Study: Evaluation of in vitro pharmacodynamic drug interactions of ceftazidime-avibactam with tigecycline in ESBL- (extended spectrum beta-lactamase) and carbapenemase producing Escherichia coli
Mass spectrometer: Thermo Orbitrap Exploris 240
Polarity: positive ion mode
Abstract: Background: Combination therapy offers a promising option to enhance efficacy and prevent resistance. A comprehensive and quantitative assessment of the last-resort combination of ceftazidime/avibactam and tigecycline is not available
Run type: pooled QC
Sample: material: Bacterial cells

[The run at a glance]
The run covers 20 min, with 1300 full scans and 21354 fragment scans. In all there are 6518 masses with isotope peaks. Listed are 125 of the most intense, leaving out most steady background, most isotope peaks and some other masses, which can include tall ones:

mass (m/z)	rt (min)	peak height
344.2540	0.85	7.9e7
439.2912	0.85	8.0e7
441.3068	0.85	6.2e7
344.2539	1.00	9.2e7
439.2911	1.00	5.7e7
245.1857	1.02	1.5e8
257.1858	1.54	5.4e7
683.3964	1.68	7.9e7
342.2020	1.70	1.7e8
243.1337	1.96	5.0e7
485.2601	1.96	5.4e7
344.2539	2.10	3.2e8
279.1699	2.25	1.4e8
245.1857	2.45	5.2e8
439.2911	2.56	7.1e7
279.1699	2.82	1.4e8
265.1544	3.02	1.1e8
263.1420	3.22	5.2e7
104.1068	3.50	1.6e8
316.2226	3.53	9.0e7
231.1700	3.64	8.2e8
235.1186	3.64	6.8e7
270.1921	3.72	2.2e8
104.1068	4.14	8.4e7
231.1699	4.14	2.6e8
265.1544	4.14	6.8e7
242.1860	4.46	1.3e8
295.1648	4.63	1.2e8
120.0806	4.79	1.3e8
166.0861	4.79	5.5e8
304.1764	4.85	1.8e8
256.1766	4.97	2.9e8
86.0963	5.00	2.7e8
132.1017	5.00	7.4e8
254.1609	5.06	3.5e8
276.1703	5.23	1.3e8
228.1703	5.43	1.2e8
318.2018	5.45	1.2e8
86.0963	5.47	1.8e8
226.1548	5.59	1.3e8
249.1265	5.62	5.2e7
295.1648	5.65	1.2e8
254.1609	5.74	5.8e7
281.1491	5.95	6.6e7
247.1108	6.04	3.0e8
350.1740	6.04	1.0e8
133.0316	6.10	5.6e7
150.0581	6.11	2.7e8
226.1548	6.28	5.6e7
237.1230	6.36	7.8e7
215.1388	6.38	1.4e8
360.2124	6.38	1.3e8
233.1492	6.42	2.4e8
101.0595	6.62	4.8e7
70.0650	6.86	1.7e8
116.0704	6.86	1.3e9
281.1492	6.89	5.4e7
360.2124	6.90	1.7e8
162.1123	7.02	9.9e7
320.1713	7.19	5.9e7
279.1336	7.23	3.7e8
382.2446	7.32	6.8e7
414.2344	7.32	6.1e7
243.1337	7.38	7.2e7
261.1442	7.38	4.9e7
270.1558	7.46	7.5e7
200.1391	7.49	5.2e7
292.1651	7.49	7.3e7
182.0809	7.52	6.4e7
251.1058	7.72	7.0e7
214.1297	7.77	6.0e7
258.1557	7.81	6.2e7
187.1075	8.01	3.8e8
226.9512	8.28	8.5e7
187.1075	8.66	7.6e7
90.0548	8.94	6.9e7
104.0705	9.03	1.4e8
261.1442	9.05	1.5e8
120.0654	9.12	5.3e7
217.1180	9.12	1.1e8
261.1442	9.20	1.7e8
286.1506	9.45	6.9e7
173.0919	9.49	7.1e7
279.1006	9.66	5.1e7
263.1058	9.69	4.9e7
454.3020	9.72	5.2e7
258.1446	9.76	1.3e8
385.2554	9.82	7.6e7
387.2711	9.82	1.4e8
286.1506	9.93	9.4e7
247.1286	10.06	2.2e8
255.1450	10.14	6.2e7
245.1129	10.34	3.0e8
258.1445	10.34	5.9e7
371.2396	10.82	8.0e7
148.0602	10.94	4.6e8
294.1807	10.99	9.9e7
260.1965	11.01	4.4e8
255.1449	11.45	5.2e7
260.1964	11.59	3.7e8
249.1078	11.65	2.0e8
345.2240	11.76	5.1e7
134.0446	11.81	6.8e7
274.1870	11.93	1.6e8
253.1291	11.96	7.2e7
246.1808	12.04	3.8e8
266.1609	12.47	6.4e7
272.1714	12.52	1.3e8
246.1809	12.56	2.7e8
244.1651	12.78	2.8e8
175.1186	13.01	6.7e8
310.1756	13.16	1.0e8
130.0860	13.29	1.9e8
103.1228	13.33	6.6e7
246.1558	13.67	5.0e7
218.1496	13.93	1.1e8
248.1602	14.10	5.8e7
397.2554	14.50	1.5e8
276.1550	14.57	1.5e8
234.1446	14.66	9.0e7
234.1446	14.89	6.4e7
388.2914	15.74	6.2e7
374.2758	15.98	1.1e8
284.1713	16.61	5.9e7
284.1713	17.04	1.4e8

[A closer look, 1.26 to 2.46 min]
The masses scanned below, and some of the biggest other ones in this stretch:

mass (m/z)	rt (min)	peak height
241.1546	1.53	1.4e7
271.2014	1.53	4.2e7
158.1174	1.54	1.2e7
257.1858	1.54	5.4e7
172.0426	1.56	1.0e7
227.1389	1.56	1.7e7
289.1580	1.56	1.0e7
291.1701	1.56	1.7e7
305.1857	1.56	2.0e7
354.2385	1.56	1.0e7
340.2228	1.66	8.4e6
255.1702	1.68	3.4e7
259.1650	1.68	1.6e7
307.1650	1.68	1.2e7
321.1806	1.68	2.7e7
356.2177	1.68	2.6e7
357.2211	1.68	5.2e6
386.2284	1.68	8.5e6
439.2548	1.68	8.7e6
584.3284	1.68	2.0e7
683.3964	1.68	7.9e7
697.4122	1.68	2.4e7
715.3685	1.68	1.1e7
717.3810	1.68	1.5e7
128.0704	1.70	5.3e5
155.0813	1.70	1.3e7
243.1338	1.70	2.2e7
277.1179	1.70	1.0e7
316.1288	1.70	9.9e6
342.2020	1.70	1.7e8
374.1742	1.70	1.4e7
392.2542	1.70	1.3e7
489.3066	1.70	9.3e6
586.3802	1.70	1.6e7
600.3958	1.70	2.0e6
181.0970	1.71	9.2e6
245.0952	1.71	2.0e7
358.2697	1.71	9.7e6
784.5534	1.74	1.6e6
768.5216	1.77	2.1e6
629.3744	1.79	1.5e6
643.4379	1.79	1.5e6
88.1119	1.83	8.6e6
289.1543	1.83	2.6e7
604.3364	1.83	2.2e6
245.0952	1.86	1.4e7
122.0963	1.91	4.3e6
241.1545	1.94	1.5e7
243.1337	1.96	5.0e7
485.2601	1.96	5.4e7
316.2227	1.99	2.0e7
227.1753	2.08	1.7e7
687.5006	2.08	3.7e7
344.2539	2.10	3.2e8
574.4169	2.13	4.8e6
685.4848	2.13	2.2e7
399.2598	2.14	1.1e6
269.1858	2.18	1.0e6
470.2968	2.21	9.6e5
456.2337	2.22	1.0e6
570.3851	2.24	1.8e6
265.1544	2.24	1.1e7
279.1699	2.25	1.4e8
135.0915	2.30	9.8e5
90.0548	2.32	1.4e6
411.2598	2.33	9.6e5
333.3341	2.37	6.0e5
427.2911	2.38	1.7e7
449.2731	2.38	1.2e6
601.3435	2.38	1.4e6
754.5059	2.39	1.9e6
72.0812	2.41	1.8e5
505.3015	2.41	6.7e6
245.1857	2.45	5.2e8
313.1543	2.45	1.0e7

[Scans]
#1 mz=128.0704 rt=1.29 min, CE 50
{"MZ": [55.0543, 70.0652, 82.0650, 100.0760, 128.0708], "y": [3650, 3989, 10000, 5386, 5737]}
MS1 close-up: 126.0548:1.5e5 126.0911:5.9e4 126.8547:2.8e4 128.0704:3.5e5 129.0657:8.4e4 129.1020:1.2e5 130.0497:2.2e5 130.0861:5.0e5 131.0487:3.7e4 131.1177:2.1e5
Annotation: Ion C6H10NO2+, likely [M+H]+ of C6H9NO2; structure open. Estimated probability 0.86.
Peak assignments: 55.0543 = C4H7+; 70.0652 = C4H8N+; 82.0650 = C5H8N+; 100.0760 = C5H10NO+; 128.0708 = C6H10NO2+ precursor

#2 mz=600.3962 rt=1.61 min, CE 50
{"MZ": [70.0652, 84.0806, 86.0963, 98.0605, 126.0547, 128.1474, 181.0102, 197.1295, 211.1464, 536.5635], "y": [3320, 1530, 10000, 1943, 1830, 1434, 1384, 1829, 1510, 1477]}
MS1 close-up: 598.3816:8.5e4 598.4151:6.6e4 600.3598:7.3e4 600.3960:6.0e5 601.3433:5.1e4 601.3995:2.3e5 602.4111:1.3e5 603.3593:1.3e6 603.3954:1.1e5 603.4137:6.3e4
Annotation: Fragments with one fitting formula: 126.0547 C6H8NO2+, 86.0963 C5H12N+, 84.0806 C5H10N+, 70.0652 C4H8N+. Possible markers: 86.0963 (leucine or isoleucine immonium), 84.0806 (lysine or pipecolate immonium), 70.0652 (proline immonium).

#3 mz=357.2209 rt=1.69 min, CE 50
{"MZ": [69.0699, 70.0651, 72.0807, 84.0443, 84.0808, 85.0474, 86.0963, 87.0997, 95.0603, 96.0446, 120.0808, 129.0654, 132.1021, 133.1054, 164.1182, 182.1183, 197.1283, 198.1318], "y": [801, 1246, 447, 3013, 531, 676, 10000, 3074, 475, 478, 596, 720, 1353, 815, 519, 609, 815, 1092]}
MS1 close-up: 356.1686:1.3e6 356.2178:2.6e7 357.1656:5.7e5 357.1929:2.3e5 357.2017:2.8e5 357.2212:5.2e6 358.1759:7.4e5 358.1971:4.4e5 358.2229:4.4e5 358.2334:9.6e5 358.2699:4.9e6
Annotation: Ion C17H30N3O5+, likely [M+H]+ of C17H29N3O5; structure open. What was isolated is the M+1 isotope of that ion. Estimated probability 0.79.

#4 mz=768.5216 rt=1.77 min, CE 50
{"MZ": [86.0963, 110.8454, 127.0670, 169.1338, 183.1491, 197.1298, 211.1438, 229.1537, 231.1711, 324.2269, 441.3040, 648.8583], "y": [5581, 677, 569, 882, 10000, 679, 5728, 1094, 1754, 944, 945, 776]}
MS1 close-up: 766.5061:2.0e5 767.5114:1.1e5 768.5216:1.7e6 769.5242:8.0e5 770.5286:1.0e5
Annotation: Fragments with one fitting formula: 169.1338 C9H17N2O+, 86.0963 C5H12N+. Possible markers: 86.0963 (leucine or isoleucine immonium).

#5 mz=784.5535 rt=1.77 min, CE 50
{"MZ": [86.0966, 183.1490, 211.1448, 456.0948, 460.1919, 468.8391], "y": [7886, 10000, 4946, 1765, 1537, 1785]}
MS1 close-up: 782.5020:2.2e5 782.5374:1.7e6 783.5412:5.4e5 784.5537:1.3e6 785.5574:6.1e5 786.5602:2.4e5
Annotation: Ion formula probably C39H74N7O9+. Estimated probability 0.69.
Peak assignments: 86.0966 = C5H12N+; 183.1490 = C10H19N2O+; 211.1448 = C11H19N2O2+; 460.1919 = C17H28N6O9+•

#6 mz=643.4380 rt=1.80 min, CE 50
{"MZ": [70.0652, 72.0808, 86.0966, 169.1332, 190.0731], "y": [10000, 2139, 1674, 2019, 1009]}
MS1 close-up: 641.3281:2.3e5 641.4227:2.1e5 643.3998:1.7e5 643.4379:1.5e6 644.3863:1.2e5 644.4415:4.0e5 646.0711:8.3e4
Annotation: Ion formula probably C31H59N6O8+. Estimated probability 0.68.
Peak assignments: 70.0652 = C4H8N+; 72.0808 = C4H10N+; 86.0966 = C5H12N+; 169.1332 = C9H17N2O+

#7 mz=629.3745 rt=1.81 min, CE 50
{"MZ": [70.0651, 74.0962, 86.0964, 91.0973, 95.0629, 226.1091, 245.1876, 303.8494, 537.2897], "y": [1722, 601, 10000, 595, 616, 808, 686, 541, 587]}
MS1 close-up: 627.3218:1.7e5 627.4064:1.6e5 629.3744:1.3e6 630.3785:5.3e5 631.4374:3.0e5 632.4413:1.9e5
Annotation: Fragments with one fitting formula: 86.0964 C5H12N+, 74.0962 C4H12N+, 70.0651 C4H8N+. Possible markers: 86.0964 (leucine or isoleucine immonium), 70.0651 (proline immonium).

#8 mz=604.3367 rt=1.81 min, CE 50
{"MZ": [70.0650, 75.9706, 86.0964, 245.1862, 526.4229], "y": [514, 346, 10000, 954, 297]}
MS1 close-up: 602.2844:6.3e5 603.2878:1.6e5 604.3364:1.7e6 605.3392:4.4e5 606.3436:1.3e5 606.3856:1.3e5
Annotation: Fragments with one fitting formula: 86.0964 C5H12N+, 70.0650 C4H8N+. Possible markers: 86.0964 (leucine or isoleucine immonium).

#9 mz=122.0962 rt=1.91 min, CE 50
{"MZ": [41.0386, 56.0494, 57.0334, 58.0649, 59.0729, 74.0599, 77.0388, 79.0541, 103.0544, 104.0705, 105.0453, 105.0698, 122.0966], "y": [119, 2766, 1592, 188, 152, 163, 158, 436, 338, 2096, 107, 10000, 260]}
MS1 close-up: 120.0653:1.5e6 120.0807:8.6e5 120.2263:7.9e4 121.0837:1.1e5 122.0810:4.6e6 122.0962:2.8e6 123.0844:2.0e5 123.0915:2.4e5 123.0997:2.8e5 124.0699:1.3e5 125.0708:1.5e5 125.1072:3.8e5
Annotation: [M+H]+ of C8H11N; best candidate, uncertain: Phenethylamine, NCCc1ccccc1. Estimated probability 0.54. The spectrum may be mixed.
Peak assignments: 56.0494 = C3H6N+; 79.0541 = C6H7+; 105.0698 = C8H9+; 122.0966 = C8H12N+ precursor
Possible structures for C8H11N [M+H]+ (probability): Phenethylamine, NCCc1ccccc1, p=0.54; 2,6-Xylidine, Cc1cccc(C)c1N, p=0.04; other, p=0.42

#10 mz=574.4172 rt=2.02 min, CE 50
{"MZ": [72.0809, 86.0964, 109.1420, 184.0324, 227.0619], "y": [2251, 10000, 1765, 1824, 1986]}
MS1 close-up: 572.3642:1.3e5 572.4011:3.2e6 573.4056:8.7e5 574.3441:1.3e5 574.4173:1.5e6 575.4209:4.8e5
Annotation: Fragments with one fitting formula: 86.0964 C5H12N+, 72.0809 C4H10N+. Possible markers: 86.0964 (leucine or isoleucine immonium).

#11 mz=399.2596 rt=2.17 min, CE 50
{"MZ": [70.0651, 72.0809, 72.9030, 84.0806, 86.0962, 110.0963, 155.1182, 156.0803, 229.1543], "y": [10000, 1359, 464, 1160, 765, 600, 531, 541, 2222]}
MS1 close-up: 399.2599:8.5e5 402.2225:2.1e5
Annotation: Tentatively CCC(C)C(NC(=O)C1CCCN1C(=O)C(NC(=O)C(C)N)C(C)C)C(=O)O or a related isomer (C19H34N4O5, [M+H]+). Estimated probability 0.52.
Peak assignments: 70.0651 = C4H8N+; 72.0809 = C4H10N+; 84.0806 = C5H10N+; 86.0962 = C5H12N+; 110.0963 = C7H12N+; 155.1182 = C8H15N2O+; 156.0803 = C11H10N+; 229.1543 = C11H21N2O3+
Possible structures for C19H34N4O5 [M+H]+ (probability): CCC(C)C(NC(=O)C1CCCN1C(=O)C(NC(=O)C(C)N)C(C)C)C(=O)O, p=0.19; CC(C)CC(NC(=O)C1CCCN1C(=O)C(NC(=O)C(C)N)C(C)C)C(=O)O (in silico), p=0.03; other, p=0.78

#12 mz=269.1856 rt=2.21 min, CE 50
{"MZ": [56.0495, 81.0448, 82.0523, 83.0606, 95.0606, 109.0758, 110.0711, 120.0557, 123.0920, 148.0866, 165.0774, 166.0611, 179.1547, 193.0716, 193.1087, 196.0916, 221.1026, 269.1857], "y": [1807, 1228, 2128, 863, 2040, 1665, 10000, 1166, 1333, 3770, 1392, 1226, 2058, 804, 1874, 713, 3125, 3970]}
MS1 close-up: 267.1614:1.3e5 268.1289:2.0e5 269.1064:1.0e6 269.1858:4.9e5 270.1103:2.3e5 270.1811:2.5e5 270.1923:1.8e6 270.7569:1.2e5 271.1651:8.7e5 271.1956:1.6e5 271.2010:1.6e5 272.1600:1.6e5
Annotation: Fragments with one fitting formula: 123.0920 C7H11N2+, 109.0758 C6H9N2+, 95.0606 C5H7N2+, 83.0606 C4H7N2+, 81.0448 C4H5N2+, 56.0495 C3H6N+. The spectrum may be mixed.

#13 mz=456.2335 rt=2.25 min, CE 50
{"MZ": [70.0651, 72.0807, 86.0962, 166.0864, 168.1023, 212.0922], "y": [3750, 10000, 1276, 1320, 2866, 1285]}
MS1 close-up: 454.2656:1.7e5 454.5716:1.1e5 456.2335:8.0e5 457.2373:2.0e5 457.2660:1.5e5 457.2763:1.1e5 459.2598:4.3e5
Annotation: Fragments with one fitting formula: 166.0864 C9H12NO2+, 86.0962 C5H12N+, 72.0807 C4H10N+, 70.0651 C4H8N+. Possible markers: 70.0651 (proline immonium).

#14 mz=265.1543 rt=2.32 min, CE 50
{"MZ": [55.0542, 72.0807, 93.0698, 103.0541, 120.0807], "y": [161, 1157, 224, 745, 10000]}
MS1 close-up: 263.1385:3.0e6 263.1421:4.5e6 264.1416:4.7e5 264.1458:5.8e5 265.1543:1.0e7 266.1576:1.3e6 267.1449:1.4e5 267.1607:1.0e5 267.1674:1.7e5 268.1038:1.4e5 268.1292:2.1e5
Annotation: Likely Phenylalanylvaline, CC(C)C(NC(=O)C(N)Cc1ccccc1)C(=O)O or a close isomer (C14H20N2O3, [M+H]+). Estimated probability 0.79. Likely class: Carboxylic acids and derivatives.
Peak assignments: 72.0807 = C4H10N+; 103.0541 = C8H7+; 120.0807 = C8H10N+

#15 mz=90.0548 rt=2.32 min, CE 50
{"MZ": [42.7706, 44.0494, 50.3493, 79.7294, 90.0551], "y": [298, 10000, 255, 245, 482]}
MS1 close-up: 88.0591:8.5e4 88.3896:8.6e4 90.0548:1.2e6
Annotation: Ion C3H8NO2+, likely [M+H]+ of C3H7NO2; structure open. A better scan would help confirm this. Estimated probability 0.78.
Peak assignments: 44.0494 = C2H6N+; 90.0551 = C3H8NO2+ precursor
Possible structures for C3H7NO2 [M+H]+ (probability): Alanine, CC(N)C(=O)O, p=0.31; Sarcosine, CNCC(=O)O, p=0.03; beta-Alanine, NCCC(=O)O, p=0.03; other, p=0.63

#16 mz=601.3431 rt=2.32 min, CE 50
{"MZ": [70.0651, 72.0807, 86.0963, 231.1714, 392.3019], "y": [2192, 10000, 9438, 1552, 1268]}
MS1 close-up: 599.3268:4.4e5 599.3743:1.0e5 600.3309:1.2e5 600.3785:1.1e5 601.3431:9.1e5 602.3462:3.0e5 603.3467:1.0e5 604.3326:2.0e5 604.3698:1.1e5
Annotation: Fragments with one fitting formula: 86.0963 C5H12N+, 72.0807 C4H10N+, 70.0651 C4H8N+. Possible markers: 86.0963 (leucine or isoleucine immonium), 70.0651 (proline immonium).

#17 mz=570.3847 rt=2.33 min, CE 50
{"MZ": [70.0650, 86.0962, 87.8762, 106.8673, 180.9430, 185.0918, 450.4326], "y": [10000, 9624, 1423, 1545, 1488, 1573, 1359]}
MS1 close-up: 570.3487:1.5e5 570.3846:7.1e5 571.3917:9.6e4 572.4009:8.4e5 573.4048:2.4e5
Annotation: Fragments with one fitting formula: 86.0962 C5H12N+, 70.0650 C4H8N+. Possible markers: 86.0962 (leucine or isoleucine immonium), 70.0650 (proline immonium).

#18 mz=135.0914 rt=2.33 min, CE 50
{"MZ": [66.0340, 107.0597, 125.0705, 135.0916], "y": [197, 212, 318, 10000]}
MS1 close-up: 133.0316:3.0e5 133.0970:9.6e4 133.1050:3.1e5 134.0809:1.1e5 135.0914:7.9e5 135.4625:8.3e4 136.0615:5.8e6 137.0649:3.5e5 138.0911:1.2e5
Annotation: Composition C8H11N2+; not identified further. Estimated probability 0.99.
Peak assignments: 66.0340 = C4H4N+; 107.0597 = C6H7N2+; 135.0916 = C8H11N2+ precursor

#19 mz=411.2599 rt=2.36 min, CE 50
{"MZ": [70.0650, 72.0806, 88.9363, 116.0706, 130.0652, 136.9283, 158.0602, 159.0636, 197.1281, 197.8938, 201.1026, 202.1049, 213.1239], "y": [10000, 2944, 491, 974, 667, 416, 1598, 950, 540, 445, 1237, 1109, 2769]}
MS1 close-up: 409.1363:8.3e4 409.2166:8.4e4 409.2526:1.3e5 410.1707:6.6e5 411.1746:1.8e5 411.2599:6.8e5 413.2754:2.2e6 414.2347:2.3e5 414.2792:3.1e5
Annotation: Tentatively CC(C)C(N)C(=O)NC(C(=O)N1CCCC1C(=O)N1CCCC1C(=O)O)C(C)C or a related isomer (C20H34N4O5, [M+H]+). Estimated probability 0.64. Likely class: Polypeptides.
Peak assignments: 70.0650 = C4H8N+; 72.0806 = C4H10N+; 116.0706 = C5H10NO2+; 130.0652 = C9H8N+; 158.0602 = C10H8NO+; 197.1281 = C10H17N2O2+; 201.1026 = C12H13N2O+; 213.1239 = C10H17N2O3+

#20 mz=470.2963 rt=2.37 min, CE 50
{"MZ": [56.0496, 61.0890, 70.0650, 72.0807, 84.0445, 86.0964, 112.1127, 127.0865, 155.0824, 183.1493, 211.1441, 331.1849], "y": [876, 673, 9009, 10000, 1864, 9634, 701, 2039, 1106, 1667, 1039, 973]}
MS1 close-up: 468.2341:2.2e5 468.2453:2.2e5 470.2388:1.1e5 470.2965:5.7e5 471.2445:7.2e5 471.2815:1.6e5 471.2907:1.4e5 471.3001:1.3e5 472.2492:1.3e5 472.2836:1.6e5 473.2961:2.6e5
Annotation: Ion C22H40N5O6+, likely [M+H]+ of C22H39N5O6; structure open. Estimated probability 0.93. Likely class: Polypeptides. A better scan would help confirm this.
Peak assignments: 56.0496 = C3H6N+; 70.0650 = C4H8N+; 72.0807 = C4H10N+; 84.0445 = C4H6NO+; 86.0964 = C5H12N+; 112.1127 = C7H14N+; 127.0865 = C6H11N2O+; 155.0824 = C7H11N2O2+; 183.1493 = C10H19N2O+; 211.1441 = C11H19N2O2+
Possible structures for C22H39N5O6 [M+H]+ (probability): CC(C)C(NC(=O)C(NC(=O)C(NC(=O)C1CCCN1C(=O)CN)C(C)C)C(C)C)C(=O)O (in silico), p=0.19; other, p=0.81

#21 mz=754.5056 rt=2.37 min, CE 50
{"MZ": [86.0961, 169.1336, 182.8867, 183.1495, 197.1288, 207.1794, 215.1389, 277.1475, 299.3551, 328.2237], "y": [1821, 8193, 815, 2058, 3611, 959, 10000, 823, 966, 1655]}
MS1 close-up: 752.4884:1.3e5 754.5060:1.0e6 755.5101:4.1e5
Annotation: Ion formula probably C37H68N7O9+. Estimated probability 0.57.
Peak assignments: 86.0961 = C5H12N+; 169.1336 = C9H17N2O+; 183.1495 = C10H19N2O+; 197.1288 = C10H17N2O2+; 215.1389 = C10H19N2O3+

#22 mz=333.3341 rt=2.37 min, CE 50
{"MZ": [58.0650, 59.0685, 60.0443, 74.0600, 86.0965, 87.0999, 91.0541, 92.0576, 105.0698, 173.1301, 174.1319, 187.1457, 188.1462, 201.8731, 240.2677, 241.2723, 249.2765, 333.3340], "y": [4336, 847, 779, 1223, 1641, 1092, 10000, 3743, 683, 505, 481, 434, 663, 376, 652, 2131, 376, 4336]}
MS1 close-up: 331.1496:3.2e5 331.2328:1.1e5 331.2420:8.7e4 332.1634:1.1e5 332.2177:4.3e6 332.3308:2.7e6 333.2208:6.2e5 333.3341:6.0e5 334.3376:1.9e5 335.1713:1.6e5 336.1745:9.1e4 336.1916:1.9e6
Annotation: Likely Benzyl-dimethyl-tetradecylammonium, CCCCCCCCCCCCCC[N+](C)(C)Cc1ccccc1 or a close isomer (C23H42N, [M]+). What was isolated is the M+1 isotope of that ion. Estimated probability 0.73. The spectrum may be mixed.

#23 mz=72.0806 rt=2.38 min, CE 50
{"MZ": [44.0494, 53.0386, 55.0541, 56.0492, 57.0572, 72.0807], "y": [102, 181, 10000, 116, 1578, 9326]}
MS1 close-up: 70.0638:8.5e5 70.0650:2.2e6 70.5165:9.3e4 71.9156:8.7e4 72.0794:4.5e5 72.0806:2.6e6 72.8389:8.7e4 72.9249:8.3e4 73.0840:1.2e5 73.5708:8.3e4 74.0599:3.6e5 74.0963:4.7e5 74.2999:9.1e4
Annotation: Composition C4H10N+; not identified further. May be an in-source fragment. Estimated probability 1.00.
Peak assignments: 55.0541 = C4H7+; 72.0807 = C4H10N+ precursor

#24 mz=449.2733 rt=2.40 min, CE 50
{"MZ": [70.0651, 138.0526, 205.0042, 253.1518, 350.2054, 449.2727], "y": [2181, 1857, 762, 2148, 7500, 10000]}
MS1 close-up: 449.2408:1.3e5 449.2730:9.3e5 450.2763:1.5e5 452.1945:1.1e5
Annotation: Ion formula probably C21H38N4NaO5+. Estimated probability 0.54.
Peak assignments: 70.0651 = C4H8N+; 138.0526 = C5H9NNaO2+; 253.1518 = C11H22N2NaO3+; 350.2054 = C16H29N3NaO4+; 449.2727 = C21H38N4NaO5+ precursor

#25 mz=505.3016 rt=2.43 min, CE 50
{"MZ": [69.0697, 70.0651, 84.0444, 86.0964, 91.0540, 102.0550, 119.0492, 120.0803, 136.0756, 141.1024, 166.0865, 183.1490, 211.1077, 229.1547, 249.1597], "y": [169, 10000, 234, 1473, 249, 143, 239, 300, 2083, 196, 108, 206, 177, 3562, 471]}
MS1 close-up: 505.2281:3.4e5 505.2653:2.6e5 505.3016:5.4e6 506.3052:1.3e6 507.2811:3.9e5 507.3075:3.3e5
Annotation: Tentatively CCC(C)C(NC(=O)C1CCCN1C(=O)C(NC(=O)C(N)Cc1ccc(O)cc1)C(C)CC)C(=O)O or a related isomer (C26H40N4O6, [M+H]+). Estimated probability 0.52.
Peak assignments: 70.0651 = C4H8N+; 86.0964 = C5H12N+; 136.0756 = C8H10NO+; 229.1547 = C11H21N2O3+; 249.1597 = C14H21N2O2+

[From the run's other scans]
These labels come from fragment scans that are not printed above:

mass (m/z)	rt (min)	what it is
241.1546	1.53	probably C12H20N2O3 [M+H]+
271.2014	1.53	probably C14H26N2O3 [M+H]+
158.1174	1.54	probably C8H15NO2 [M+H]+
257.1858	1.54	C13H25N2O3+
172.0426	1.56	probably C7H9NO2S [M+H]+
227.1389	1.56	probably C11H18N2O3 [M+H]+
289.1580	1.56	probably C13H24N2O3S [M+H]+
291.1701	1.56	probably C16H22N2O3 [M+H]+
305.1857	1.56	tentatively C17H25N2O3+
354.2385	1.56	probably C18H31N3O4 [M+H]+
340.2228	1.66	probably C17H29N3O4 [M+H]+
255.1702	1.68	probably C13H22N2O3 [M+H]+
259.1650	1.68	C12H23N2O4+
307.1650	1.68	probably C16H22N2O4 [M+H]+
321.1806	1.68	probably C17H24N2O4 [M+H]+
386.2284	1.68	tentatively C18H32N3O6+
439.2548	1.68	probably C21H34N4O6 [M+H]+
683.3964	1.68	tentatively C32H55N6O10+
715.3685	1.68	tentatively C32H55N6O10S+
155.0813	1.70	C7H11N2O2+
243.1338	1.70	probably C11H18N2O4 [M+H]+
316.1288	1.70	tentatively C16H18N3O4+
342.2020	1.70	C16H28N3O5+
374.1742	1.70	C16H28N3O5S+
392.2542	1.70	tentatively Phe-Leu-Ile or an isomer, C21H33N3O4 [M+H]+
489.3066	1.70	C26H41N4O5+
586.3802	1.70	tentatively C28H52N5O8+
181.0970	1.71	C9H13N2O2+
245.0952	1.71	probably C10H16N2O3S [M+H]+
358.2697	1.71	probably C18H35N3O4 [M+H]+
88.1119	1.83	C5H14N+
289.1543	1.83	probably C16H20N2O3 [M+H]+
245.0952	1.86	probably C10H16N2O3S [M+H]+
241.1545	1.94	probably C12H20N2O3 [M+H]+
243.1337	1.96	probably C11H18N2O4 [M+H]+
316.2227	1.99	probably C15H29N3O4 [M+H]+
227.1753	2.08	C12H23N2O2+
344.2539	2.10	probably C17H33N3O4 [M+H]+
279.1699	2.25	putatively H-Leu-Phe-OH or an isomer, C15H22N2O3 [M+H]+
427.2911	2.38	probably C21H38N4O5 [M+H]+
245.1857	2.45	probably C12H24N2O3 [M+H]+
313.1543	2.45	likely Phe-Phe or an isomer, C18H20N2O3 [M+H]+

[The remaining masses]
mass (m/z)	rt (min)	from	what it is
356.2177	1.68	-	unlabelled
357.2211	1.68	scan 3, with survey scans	probably an isotope peak of 356.2177
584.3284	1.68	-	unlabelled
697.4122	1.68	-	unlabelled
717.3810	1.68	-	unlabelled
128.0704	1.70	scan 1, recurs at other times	probably C6H9NO2 [M+H]+ (perhaps background, or a peak's tail)
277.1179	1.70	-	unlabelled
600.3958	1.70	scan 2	unlabelled
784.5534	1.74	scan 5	tentatively C39H74N7O9+
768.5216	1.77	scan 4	unlabelled
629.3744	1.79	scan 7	unlabelled
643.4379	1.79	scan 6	tentatively C31H59N6O8+
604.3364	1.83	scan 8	unlabelled
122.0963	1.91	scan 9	tentatively Phenethylamine, C8H11N [M+H]+ (the spectrum may be mixed)
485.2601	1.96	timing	probably [2M+H]+ of the molecule that gives 243.1337 (C11H18N2O4)
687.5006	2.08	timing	probably [2M+H]+ of the molecule that gives 344.2539 (C17H33N3O4)
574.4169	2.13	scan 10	unlabelled
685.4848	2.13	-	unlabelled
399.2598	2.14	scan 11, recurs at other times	tentatively CCC(C)C(NC(=O)C1CCCN1C(=O)C(NC(=O)C(C)N)C(C)C)C(=O)O or an isomer, C19H34N4O5 [M+H]+ (perhaps background, or a peak's tail)
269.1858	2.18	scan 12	unlabelled
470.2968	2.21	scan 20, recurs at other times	probably C22H39N5O6 [M+H]+ (perhaps background, or a peak's tail)
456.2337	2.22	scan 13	unlabelled
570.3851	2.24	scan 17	unlabelled
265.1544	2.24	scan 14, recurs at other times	likely Phenylalanylvaline or an isomer, C14H20N2O3 [M+H]+ (perhaps background, or a peak's tail)
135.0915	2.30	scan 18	C8H11N2+
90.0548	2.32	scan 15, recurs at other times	probably C3H7NO2 [M+H]+ (perhaps background, or a peak's tail)
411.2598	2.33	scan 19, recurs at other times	tentatively CC(C)C(N)C(=O)NC(C(=O)N1CCCC1C(=O)N1CCCC1C(=O)O)C(C)C or an isomer, C20H34N4O5 [M+H]+ (perhaps background, or a peak's tail)
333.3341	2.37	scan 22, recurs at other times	perhaps an isotope peak of C23H42N+ (perhaps background, or a peak's tail)
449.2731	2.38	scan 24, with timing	probably [M+Na]+ of the molecule that gives 427.2911 (C21H38N4O5)
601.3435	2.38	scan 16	unlabelled
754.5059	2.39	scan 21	tentatively C37H68N7O9+
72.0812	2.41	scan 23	C4H10N+
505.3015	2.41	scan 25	tentatively CCC(C)C(NC(=O)C1CCCN1C(=O)C(NC(=O)C(N)Cc1ccc(O)cc1)C(C)CC)C(=O)O or an isomer, C26H40N4O6 [M+H]+

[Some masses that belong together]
- At 1.96 min, 2 masses probably come from one molecule, C11H18N2O4: 243.1337 [M+H]+ and 485.2601 [2M+H]+.
- At 2.10 min, 2 masses probably come from one molecule, C17H33N3O4: 344.2539 [M+H]+ and 687.5006 [2M+H]+.
- At 2.38 min, 2 masses probably come from one molecule, C21H38N4O5: 427.2911 [M+H]+ and 449.2731 [M+Na]+.